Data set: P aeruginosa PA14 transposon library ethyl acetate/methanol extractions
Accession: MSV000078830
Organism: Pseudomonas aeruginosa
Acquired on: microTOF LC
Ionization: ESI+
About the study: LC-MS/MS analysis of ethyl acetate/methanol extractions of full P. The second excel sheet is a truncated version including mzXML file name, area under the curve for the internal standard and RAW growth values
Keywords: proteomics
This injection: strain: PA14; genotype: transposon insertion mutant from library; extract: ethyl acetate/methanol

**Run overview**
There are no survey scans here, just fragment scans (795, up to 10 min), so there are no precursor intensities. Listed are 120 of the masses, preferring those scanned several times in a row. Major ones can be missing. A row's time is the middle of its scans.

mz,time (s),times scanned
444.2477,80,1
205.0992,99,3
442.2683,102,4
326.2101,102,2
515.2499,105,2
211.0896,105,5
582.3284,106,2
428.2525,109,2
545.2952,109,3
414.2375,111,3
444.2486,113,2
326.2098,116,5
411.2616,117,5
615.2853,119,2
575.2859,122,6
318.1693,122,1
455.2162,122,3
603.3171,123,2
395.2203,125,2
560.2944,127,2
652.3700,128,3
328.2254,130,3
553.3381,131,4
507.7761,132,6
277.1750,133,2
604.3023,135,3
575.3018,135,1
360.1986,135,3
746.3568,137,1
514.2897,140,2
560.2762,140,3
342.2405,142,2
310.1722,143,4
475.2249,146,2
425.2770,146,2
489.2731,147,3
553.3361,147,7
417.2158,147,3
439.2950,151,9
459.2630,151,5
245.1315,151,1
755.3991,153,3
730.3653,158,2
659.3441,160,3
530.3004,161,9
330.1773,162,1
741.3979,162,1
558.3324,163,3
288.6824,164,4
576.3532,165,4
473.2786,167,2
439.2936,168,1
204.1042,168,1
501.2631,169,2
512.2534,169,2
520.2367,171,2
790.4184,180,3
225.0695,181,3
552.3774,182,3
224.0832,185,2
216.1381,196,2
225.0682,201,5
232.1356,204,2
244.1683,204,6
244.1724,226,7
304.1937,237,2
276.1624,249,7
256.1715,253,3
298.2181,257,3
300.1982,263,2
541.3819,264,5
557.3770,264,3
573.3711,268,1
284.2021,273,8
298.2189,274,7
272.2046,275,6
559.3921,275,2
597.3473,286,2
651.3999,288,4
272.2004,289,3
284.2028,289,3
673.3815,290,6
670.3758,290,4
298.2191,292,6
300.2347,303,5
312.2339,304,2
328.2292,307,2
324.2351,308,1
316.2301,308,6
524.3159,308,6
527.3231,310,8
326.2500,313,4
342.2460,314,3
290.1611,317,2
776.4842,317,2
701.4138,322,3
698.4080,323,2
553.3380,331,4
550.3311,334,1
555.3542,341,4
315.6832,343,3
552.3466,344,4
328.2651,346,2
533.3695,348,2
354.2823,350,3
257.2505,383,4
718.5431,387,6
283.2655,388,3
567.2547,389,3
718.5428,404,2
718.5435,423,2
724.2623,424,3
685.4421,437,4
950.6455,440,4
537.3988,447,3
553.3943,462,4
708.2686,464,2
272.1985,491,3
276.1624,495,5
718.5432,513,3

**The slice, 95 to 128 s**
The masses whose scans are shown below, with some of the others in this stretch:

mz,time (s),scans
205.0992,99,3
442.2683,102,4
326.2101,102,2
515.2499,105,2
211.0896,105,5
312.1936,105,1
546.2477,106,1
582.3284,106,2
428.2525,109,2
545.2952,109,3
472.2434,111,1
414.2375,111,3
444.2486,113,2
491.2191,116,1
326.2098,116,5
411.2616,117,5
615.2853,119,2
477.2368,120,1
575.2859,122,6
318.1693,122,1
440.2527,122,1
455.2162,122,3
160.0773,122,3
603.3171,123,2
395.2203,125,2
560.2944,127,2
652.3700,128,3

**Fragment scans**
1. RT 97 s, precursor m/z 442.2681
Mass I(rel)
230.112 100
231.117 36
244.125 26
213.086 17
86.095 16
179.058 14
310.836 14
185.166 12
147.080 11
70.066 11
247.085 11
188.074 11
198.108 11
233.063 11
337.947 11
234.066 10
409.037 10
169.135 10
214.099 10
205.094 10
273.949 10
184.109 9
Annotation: Likely formula C20H35N5O6 ([M+H]+, ion C20H36N5O6+). A better scan would help confirm this.
Annotated peaks: 70.066 = C4H8N+; 86.095 = C5H12N+; 147.080 = C10H11O+; 169.135 = C9H17N2O+; 184.109 = C8H14N3O2+; 185.166 = C10H21N2O+; 198.108 = C5H16N3O5+; 213.086 = C9H13N2O4+; 234.066 = C14H8N3O+; 244.125 = C5H18N5O6+
Candidates for C20H35N5O6 [M+H]+, with the chance of each: 8% CCC(C)C(N)C(=O)NC(C(=O)N1CCCC1C(=O)NC(CC(N)=O)C(=O)O)C(C)C (in silico); 4% CC(C)CC(N)C(=O)NC(C(=O)N1CCCC1C(=O)NC(CC(N)=O)C(=O)O)C(C)C (in silico); 88% something else

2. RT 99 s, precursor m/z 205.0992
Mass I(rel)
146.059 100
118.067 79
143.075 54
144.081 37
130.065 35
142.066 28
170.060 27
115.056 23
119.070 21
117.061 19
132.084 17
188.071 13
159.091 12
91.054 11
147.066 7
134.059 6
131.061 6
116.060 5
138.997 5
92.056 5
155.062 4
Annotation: Likely Tryptophan, NC(Cc1c[nH]c2ccccc12)C(=O)O (C11H12N2O2, [M+H]+). Likely class: Indoles and derivatives.
Annotated peaks: 91.054 = C7H7+; 115.056 = C9H7+; 118.067 = C8H8N+ from *c1c[nH]c2ccccc12; 130.065 = C9H8N+ indolylmethyl (quinolinium); 131.061 = C8H7N2+; 134.059 = C8H8NO+; 142.066 = C10H8N+; 144.081 = C10H10N+; 146.059 = C9H8NO+; 155.062 = C10H7N2+; 159.091 = C10H11N2+ tryptophan immonium; 170.060 = C11H8NO+; 188.071 = C11H10NO2+
Candidates for C11H12N2O2 [M+H]+, with the chance of each: 71% Tryptophan, NC(Cc1c[nH]c2ccccc12)C(=O)O; 29% something else

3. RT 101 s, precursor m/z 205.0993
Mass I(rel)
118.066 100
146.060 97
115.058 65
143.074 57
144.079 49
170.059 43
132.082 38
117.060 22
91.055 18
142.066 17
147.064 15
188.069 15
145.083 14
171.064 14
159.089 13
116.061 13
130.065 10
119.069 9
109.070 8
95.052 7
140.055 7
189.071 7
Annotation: Likely formula C11H12N2O2 ([M+H]+, ion C11H13N2O2+). Likely class: Indoles and derivatives.
Annotated peaks: 91.055 = C7H7+; 118.066 = C8H8N+; 130.065 = C9H8N+; 132.082 = C9H10N+; 142.066 = C10H8N+; 144.079 = C10H10N+; 146.060 = C9H8NO+; 170.059 = C11H8NO+; 188.069 = C11H10NO2+
Candidates for C11H12N2O2 [M+H]+, with the chance of each: 15% Tryptophan, NC(Cc1c[nH]c2ccccc12)C(=O)O; 85% something else

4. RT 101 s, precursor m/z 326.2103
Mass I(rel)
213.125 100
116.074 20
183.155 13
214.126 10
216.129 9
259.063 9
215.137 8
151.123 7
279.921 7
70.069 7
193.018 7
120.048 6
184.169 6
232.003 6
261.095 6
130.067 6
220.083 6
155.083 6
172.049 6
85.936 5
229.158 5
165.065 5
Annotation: Ion formula probably C16H28N3O4+.
Annotated peaks: 151.123 = C9H15N2+; 155.083 = C7H11N2O2+; 165.065 = C8H9N2O2+; 172.049 = C9H6N3O+; 184.169 = C11H22NO+; 215.137 = C10H19N2O3+
Candidates for C16H27N3O4 [M+H]+, with the chance of each: 38% Ile-Pro-Pro, CCC(C)C(N)C(=O)N1CCCC1C(=O)N1CCCC1C(=O)O; 12% Leu-Pro-Pro, CC(C)CC(N)C(=O)N1CCCC1C(=O)N1CCCC1C(=O)O; 50% something else

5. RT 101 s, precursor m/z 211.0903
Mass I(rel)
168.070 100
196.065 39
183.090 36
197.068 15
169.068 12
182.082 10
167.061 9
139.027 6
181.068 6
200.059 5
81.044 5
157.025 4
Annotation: Likely Pyocyanin, C[n+]1c2ccccc2nc2c([O-])cccc21 (C13H10N2O, [M+H]+). Likely class: Diazanaphthalenes.
Annotated peaks: 81.044 = C4H5N2+; 167.061 = C11H7N2+; 183.090 = C12H11N2+
Candidates for C13H10N2O [M+H]+, with the chance of each: 88% Pyocyanin, C[n+]1c2ccccc2nc2c([O-])cccc21; 12% something else

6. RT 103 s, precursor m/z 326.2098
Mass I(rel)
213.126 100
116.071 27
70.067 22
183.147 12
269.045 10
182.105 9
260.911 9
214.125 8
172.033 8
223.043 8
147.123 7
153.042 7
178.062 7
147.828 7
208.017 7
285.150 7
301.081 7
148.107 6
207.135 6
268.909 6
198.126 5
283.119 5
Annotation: Ion formula probably C16H28N3O4+.
Annotated peaks: 70.067 = C4H8N+; 116.071 = C5H10NO2+; 148.107 = C5H14N3O2+; 178.062 = C8H8N3O2+; 183.147 = C10H19N2O+; 198.126 = C14H16N+; 214.125 = C14H16NO+
Candidates for C16H27N3O4 [M+H]+, with the chance of each: 38% Ile-Pro-Pro, CCC(C)C(N)C(=O)N1CCCC1C(=O)N1CCCC1C(=O)O; 4% Leu-Pro-Pro, CC(C)CC(N)C(=O)N1CCCC1C(=O)N1CCCC1C(=O)O; 58% something else

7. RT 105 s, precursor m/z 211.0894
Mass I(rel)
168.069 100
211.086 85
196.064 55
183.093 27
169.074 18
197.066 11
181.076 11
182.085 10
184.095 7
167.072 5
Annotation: Likely Pyocyanin, C[n+]1c2ccccc2nc2c([O-])cccc21 (C13H10N2O, [M+H]+). Likely class: Diazanaphthalenes.
Annotated peaks: 181.076 = C12H9N2+; 183.093 = C12H11N2+; 211.086 = C13H11N2O+ precursor
Candidates for C13H10N2O [M+H]+, with the chance of each: 88% Pyocyanin, C[n+]1c2ccccc2nc2c([O-])cccc21; 12% something else

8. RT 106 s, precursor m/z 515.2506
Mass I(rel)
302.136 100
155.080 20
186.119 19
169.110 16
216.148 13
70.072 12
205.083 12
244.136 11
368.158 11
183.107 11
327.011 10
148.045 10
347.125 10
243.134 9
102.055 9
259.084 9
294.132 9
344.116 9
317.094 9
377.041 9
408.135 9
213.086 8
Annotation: Likely formula C21H34N6O9 ([M+H]+, ion C21H35N6O9+). Likely class: Carboxylic acids and derivatives. A better scan would help confirm this.
Annotated peaks: 102.055 = C4H8NO2+; 183.107 = C4H15N4O4+; 216.148 = C13H18N3+; 244.136 = C15H18NO2+; 344.116 = C18H18NO6+
Candidates for C21H34N6O9 [M+H]+, with the chance of each: 19% CC(C)C(NC(=O)C(N)CC(N)=O)C(=O)N1CCCC1C(=O)NCC(=O)NC(CCC(=O)O)C(=O)O (in silico); 81% something else

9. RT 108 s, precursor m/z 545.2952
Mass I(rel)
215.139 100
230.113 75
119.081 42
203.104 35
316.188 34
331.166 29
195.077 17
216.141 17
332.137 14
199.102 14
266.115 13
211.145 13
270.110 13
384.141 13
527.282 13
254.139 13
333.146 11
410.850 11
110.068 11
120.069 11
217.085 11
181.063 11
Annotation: Likely formula C23H40N6O9 ([M+H]+, ion C23H41N6O9+). Likely class: Carboxylic acids and derivatives. A better scan would help confirm this.
Annotated peaks: 119.081 = C4H11N2O2+; 195.077 = C9H11N2O3+; 199.102 = C4H15N4O5+; 211.145 = C11H19N2O2+; 215.139 = C10H19N2O3+; 230.113 = C9H16N3O4+; 332.137 = C14H22NO8+; 384.141 = C16H22N3O8+; 527.282 = C23H39N6O8+
Candidates for C23H40N6O9 [M+H]+, with the chance of each: 18% CC(C)C(NC(=O)C1CCCN1C(=O)C(NC(=O)C(CCC(N)=O)NC(=O)C(N)C(C)O)C(C)O)C(=O)O (in silico); 82% something else

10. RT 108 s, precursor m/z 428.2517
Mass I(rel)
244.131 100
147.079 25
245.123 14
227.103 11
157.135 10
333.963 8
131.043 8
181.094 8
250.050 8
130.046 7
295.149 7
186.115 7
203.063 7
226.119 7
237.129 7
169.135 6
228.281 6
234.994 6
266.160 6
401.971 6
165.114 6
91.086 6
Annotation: Likely formula C19H33N5O6 ([M+H]+, ion C19H34N5O6+). Likely class: Polypeptides. A better scan would help confirm this.
Annotated peaks: 91.086 = C3H11N2O+; 157.135 = C8H17N2O+; 165.114 = C8H13N4+; 169.135 = C9H17N2O+; 181.094 = C4H13N4O4+; 226.119 = C10H16N3O3+; 227.103 = C10H15N2O4+; 244.131 = C10H18N3O4+; 245.123 = C9H17N4O4+
Candidates for C19H33N5O6 [M+H]+, with the chance of each: 12% CCC(C)C(NC(=O)C(C)N)C(=O)N1CCCC1C(=O)NC(CCC(N)=O)C(=O)O (in silico); 8% CC(C)CC(NC(=O)C(C)N)C(=O)N1CCCC1C(=O)NC(CCC(N)=O)C(=O)O (in silico); 80% something else

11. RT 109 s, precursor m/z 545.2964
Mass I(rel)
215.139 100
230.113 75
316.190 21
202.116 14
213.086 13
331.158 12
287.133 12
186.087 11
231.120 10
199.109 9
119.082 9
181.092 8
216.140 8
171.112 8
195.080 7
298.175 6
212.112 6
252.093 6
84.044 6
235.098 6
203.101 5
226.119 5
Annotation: Likely formula C23H40N6O9 ([M+H]+, ion C23H41N6O9+). Likely class: Carboxylic acids and derivatives. A better scan would help confirm this.
Annotated peaks: 84.044 = C4H6NO+; 119.082 = C4H11N2O2+; 171.112 = C8H15N2O2+; 181.092 = C4H13N4O4+; 186.087 = C7H12N3O3+; 195.080 = C14H11O+; 199.109 = C9H15N2O3+; 213.086 = C9H13N2O4+; 215.139 = C10H19N2O3+; 216.140 = C14H18NO+; 226.119 = C10H16N3O3+; 230.113 = C9H16N3O4+; 252.093 = C6H14N5O6+
Candidates for C23H40N6O9 [M+H]+, with the chance of each: 18% CC(C)C(NC(=O)C1CCCN1C(=O)C(NC(=O)C(CCC(N)=O)NC(=O)C(N)C(C)O)C(C)O)C(=O)O (in silico); 82% something else

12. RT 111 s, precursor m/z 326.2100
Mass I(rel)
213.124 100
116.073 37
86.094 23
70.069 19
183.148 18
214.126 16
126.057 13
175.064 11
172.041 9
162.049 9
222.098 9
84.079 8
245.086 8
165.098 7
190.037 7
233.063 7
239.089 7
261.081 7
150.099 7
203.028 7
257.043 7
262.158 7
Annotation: Ion formula probably C16H28N3O4+.
Annotated peaks: 84.079 = C5H10N+; 162.049 = C4H8N3O4+; 172.041 = C10H6NO2+; 183.148 = C10H19N2O+; 213.124 = C10H17N2O3+; 262.158 = C14H20N3O2+
Candidates for C16H27N3O4 [M+H]+, with the chance of each: 38% Ile-Pro-Pro, CCC(C)C(N)C(=O)N1CCCC1C(=O)N1CCCC1C(=O)O; 12% Leu-Pro-Pro, CC(C)CC(N)C(=O)N1CCCC1C(=O)N1CCCC1C(=O)O; 50% something else

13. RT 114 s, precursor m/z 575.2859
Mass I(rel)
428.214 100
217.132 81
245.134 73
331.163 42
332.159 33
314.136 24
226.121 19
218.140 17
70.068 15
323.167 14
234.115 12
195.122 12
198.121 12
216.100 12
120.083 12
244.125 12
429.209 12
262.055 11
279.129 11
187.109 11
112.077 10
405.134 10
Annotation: [M+H]+ of C27H38N6O8; a weak lead is NC(=O)CCC(NC(=O)C1CCCN1C(=O)C1CCCN1C(=O)C(N)Cc1ccccc1)C(=O)NC(CO)C(=O)O or something close to it. Likely class: Polypeptides. A better scan would help confirm this.
Annotated peaks: 112.077 = C6H10NO+; 187.109 = C8H15N2O3+; 244.125 = C5H18N5O6+; 279.129 = C9H19N4O6+

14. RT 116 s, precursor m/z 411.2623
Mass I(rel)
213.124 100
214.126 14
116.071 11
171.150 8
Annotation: Likely CC(C)C(N)C(=O)NC(C(=O)N1CCCC1C(=O)N1CCCC1C(=O)O)C(C)C or a close isomer (C20H34N4O5, [M+H]+). Likely class: Polypeptides.
Annotated peaks: 116.071 = C5H10NO2+; 171.150 = C9H19N2O+; 213.124 = C10H17N2O3+

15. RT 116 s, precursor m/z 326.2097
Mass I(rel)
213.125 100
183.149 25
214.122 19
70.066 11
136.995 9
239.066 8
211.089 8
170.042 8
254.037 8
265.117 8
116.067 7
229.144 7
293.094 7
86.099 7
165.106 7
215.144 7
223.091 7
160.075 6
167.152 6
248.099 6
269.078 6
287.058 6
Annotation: Ion formula probably C16H28N3O4+. A better scan would help confirm this.
Annotated peaks: 70.066 = C4H8N+; 160.075 = C10H10NO+; 183.149 = C10H19N2O+; 214.122 = C14H16NO+; 215.144 = C15H19O+; 229.144 = C12H21O4+
Candidates for C16H27N3O4 [M+H]+, with the chance of each: 24% Ile-Pro-Pro, CCC(C)C(N)C(=O)N1CCCC1C(=O)N1CCCC1C(=O)O; 22% Leu-Pro-Pro, CC(C)CC(N)C(=O)N1CCCC1C(=O)N1CCCC1C(=O)O; 54% something else

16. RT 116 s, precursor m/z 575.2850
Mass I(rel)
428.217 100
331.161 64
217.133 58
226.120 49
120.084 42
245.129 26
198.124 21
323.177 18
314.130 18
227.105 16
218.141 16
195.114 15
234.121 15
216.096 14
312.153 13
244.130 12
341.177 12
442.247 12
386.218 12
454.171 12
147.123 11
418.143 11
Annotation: [M+H]+ of C27H38N6O8; a weak lead is NC(=O)CCC(NC(=O)C1CCCN1C(=O)C1CCCN1C(=O)C(N)Cc1ccccc1)C(=O)NC(CO)C(=O)O or something close to it. Likely class: Polypeptides. A better scan would help confirm this.
Annotated peaks: 147.123 = C5H15N4O+; 195.114 = C10H15N2O2+; 198.124 = C9H16N3O2+; 217.133 = C13H17N2O+; 244.130 = C10H18N3O4+; 245.129 = C14H17N2O2+

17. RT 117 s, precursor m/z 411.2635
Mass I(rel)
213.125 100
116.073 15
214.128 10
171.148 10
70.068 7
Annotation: Likely CC(C)C(N)C(=O)NC(C(=O)N1CCCC1C(=O)N1CCCC1C(=O)O)C(C)C or a close isomer (C20H34N4O5, [M+H]+). Likely class: Polypeptides.
Annotated peaks: 171.148 = C9H19N2O+

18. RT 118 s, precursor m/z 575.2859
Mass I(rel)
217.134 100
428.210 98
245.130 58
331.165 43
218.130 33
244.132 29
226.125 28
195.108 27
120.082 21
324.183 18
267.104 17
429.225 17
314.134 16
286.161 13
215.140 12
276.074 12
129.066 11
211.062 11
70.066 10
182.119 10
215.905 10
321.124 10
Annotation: [M+H]+ of C27H38N6O8; a weak lead is NC(=O)CCC(NC(=O)C1CCCN1C(=O)C1CCCN1C(=O)C(N)Cc1ccccc1)C(=O)NC(CO)C(=O)O or something close to it. Likely class: Polypeptides. A better scan would help confirm this.
Annotated peaks: 70.066 = C4H8N+; 120.082 = C8H10N+; 129.066 = C5H9N2O2+; 182.119 = C10H16NO2+; 195.108 = C5H15N4O4+; 215.140 = C10H19N2O3+; 217.134 = C13H17N2O+; 226.125 = C15H16NO+; 244.132 = C15H18NO2+; 429.225 = C21H29N6O4+

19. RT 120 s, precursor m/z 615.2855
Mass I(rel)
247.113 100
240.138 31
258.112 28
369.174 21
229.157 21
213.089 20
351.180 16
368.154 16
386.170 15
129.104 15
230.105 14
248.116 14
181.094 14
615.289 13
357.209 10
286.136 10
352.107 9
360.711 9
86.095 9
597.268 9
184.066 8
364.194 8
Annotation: Likely formula C26H42N6O9S ([M+H]+, ion C26H43N6O9S+). A better scan would help confirm this.
Annotated peaks: 86.095 = C5H12N+; 129.104 = C6H13N2O+; 181.094 = C4H13N4O4+; 597.268 = C26H41N6O8S+
Candidates for C26H42N6O9S [M+H]+, with the chance of each: 17% CSCCC(NC(=O)C1CCCN1C(=O)C(CCC(=O)O)NC(=O)C(CCCCN)NC(=O)C1CCC(=O)N1)C(=O)O (in silico); 83% something else

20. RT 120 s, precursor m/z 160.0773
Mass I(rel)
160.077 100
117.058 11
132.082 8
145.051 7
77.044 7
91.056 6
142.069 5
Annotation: Likely formula C10H9NO ([M+H]+, ion C10H10NO+).
Annotated peaks: 91.056 = C7H7+; 132.082 = C9H10N+; 160.077 = C10H10NO+ precursor
Candidates for C10H9NO [M+H]+, with the chance of each: 35% 6-methoxyquinoline, COc1ccc2ncccc2c1; 7% Hydroxymethylquinoline, Cc1cc(O)c2ccccc2n1; 6% 4-methylquinolin-5-ol, Cc1ccnc2cccc(O)c12; 52% something else

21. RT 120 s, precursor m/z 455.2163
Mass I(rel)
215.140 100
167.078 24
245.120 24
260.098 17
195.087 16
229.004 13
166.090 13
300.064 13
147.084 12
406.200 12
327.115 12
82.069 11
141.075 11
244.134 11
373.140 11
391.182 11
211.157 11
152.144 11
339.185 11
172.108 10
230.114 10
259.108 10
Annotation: Likely formula C20H30N4O8 ([M+H]+, ion C20H31N4O8+). A better scan would help confirm this.
Annotated peaks: 141.075 = C5H9N4O+; 152.144 = C10H18N+; 172.108 = C7H14N3O2+; 215.140 = C10H19N2O3+; 230.114 = C9H16N3O4+; 244.134 = C15H18NO2+; 259.108 = C14H15N2O3+; 373.140 = C19H21N2O6+
Candidates for C20H30N4O8 [M+H]+, with the chance of each: 18% CC(C)C(NC(=O)C1CCCN1C(=O)C(CCC(=O)O)NC(=O)C1CCC(=O)N1)C(=O)O (in silico); 82% something else

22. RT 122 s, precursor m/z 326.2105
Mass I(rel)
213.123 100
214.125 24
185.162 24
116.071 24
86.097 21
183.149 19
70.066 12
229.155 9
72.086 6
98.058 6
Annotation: [M+H]+ of C16H27N3O4; a weak lead is Ile-Pro-Pro, CCC(C)C(N)C(=O)N1CCCC1C(=O)N1CCCC1C(=O)O or something close to it. Likely class: Polypeptides.
Annotated peaks: 70.066 = C4H8N+; 86.097 = C5H12N+; 116.071 = C5H10NO2+; 183.149 = C10H19N2O+; 213.123 = C10H17N2O3+; 229.155 = C11H21N2O3+
Candidates for C16H27N3O4 [M+H]+, with the chance of each: 32% Ile-Pro-Pro, CCC(C)C(N)C(=O)N1CCCC1C(=O)N1CCCC1C(=O)O; 26% Leu-Pro-Pro, CC(C)CC(N)C(=O)N1CCCC1C(=O)N1CCCC1C(=O)O; 42% something else

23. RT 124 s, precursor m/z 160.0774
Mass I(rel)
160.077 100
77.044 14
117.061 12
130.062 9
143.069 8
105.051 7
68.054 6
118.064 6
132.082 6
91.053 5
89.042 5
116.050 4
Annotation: Ion formula probably C10H10NO+. A better scan would help confirm this.

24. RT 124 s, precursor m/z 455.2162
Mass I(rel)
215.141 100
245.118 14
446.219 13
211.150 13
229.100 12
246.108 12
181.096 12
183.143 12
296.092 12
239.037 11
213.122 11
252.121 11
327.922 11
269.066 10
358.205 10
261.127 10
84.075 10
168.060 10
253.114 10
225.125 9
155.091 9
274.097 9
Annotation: Likely formula C20H30N4O8 ([M+H]+, ion C20H31N4O8+). Likely class: Polypeptides. A better scan would help confirm this.
Annotated peaks: 155.091 = C6H11N4O+; 168.060 = C3H10N3O5+; 181.096 = C9H13N2O2+; 211.150 = C16H19+; 229.100 = C18H13+; 245.118 = C15H17O3+; 246.108 = C9H16N3O5+; 253.114 = C7H17N4O6+; 269.066 = C12H13O7+; 296.092 = C17H14NO4+
Candidates for C20H30N4O8 [M+H]+, with the chance of each: 18% CC(C)C(NC(=O)C1CCCN1C(=O)C(CCC(=O)O)NC(=O)C1CCC(=O)N1)C(=O)O (in silico); 82% something else

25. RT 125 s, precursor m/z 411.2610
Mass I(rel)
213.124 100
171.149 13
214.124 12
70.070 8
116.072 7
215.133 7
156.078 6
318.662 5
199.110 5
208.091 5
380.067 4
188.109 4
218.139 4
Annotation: [M+H]+ of C20H34N4O5; a weak lead is CC(C)C(N)C(=O)NC(C(=O)N1CCCC1C(=O)N1CCCC1C(=O)O)C(C)C or something close to it.
Annotated peaks: 116.072 = C5H10NO2+; 171.149 = C9H19N2O+; 188.109 = C12H14NO+; 208.091 = C6H14N3O5+; 213.124 = C10H17N2O3+; 214.124 = C14H16NO+; 218.139 = C10H20NO4+

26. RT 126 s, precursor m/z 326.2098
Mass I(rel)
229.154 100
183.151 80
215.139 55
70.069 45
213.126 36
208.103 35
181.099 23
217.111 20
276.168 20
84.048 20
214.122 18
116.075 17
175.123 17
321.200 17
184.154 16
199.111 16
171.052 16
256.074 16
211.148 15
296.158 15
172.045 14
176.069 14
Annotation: Likely formula C16H27N3O4 ([M+H]+, ion C16H28N3O4+). A better scan would help confirm this.
Annotated peaks: 175.123 = C11H15N2+; 176.069 = C10H10NO2+; 181.099 = C9H13N2O2+; 183.151 = C10H19N2O+; 199.111 = C14H15O+; 214.122 = C14H16NO+; 215.139 = C10H19N2O3+; 229.154 = C11H21N2O3+; 276.168 = C15H22N3O2+; 296.158 = C14H22N3O4+
Candidates for C16H27N3O4 [M+H]+, with the chance of each: 22% Ile-Pro-Pro, CCC(C)C(N)C(=O)N1CCCC1C(=O)N1CCCC1C(=O)O; 20% Leu-Pro-Pro, CC(C)CC(N)C(=O)N1CCCC1C(=O)N1CCCC1C(=O)O; 5% Pro-Ile-Pro, CCC(C)C(NC(=O)C1CCCN1)C(=O)N1CCCC1C(=O)O; 3% Pro-Leu-Pro, CC(C)CC(NC(=O)C1CCCN1)C(=O)N1CCCC1C(=O)O; 50% something else

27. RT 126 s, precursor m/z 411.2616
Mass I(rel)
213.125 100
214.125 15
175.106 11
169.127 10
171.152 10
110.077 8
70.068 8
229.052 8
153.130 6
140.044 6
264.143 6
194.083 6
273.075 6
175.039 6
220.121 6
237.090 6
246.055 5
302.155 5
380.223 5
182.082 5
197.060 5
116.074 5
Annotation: [M+H]+ of C20H34N4O5; a weak lead is CC(C)C(N)C(=O)NC(C(=O)N1CCCC1C(=O)N1CCCC1C(=O)O)C(C)C or something close to it. A better scan would help confirm this.
Annotated peaks: 140.044 = C5H6N3O2+; 175.039 = C10H7O3+; 175.106 = C7H15N2O3+; 182.082 = C9H12NO3+; 194.083 = C10H12NO3+; 197.060 = C13H9O2+; 214.125 = C14H16NO+; 237.090 = C11H13N2O4+

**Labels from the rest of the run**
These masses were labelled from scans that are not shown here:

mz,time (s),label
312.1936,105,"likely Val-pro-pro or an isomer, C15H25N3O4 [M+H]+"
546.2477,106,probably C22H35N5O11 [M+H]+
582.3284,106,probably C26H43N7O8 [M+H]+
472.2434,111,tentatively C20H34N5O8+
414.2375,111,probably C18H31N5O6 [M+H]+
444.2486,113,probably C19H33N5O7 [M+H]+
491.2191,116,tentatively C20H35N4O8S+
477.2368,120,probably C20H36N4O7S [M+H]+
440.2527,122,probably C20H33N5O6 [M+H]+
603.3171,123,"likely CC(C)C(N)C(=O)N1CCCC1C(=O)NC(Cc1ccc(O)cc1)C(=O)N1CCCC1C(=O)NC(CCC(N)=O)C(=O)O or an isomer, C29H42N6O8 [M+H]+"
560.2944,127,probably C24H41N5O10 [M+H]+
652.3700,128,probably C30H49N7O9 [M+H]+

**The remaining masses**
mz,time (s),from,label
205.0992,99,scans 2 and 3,"likely Tryptophan, C11H12N2O2 [M+H]+"
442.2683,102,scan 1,probably C20H35N5O6 [M+H]+
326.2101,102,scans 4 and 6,tentatively C16H28N3O4+
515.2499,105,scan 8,probably C21H34N6O9 [M+H]+
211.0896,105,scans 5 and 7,"likely Pyocyanin, C13H10N2O [M+H]+"
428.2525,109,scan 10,probably C19H33N5O6 [M+H]+
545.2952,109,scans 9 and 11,probably C23H40N6O9 [M+H]+
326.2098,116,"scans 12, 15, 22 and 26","tentatively Ile-Pro-Pro or an isomer, C16H27N3O4 [M+H]+"
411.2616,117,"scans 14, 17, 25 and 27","likely CC(C)C(N)C(=O)NC(C(=O)N1CCCC1C(=O)N1CCCC1C(=O)O)C(C)C or an isomer, C20H34N4O5 [M+H]+"
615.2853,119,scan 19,probably C26H42N6O9S [M+H]+
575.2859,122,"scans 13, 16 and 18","tentatively NC(=O)CCC(NC(=O)C1CCCN1C(=O)C1CCCN1C(=O)C(N)Cc1ccccc1)C(=O)NC(CO)C(=O)O or an isomer, C27H38N6O8 [M+H]+"
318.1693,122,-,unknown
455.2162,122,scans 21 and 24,probably C20H30N4O8 [M+H]+
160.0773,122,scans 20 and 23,probably C10H9NO [M+H]+
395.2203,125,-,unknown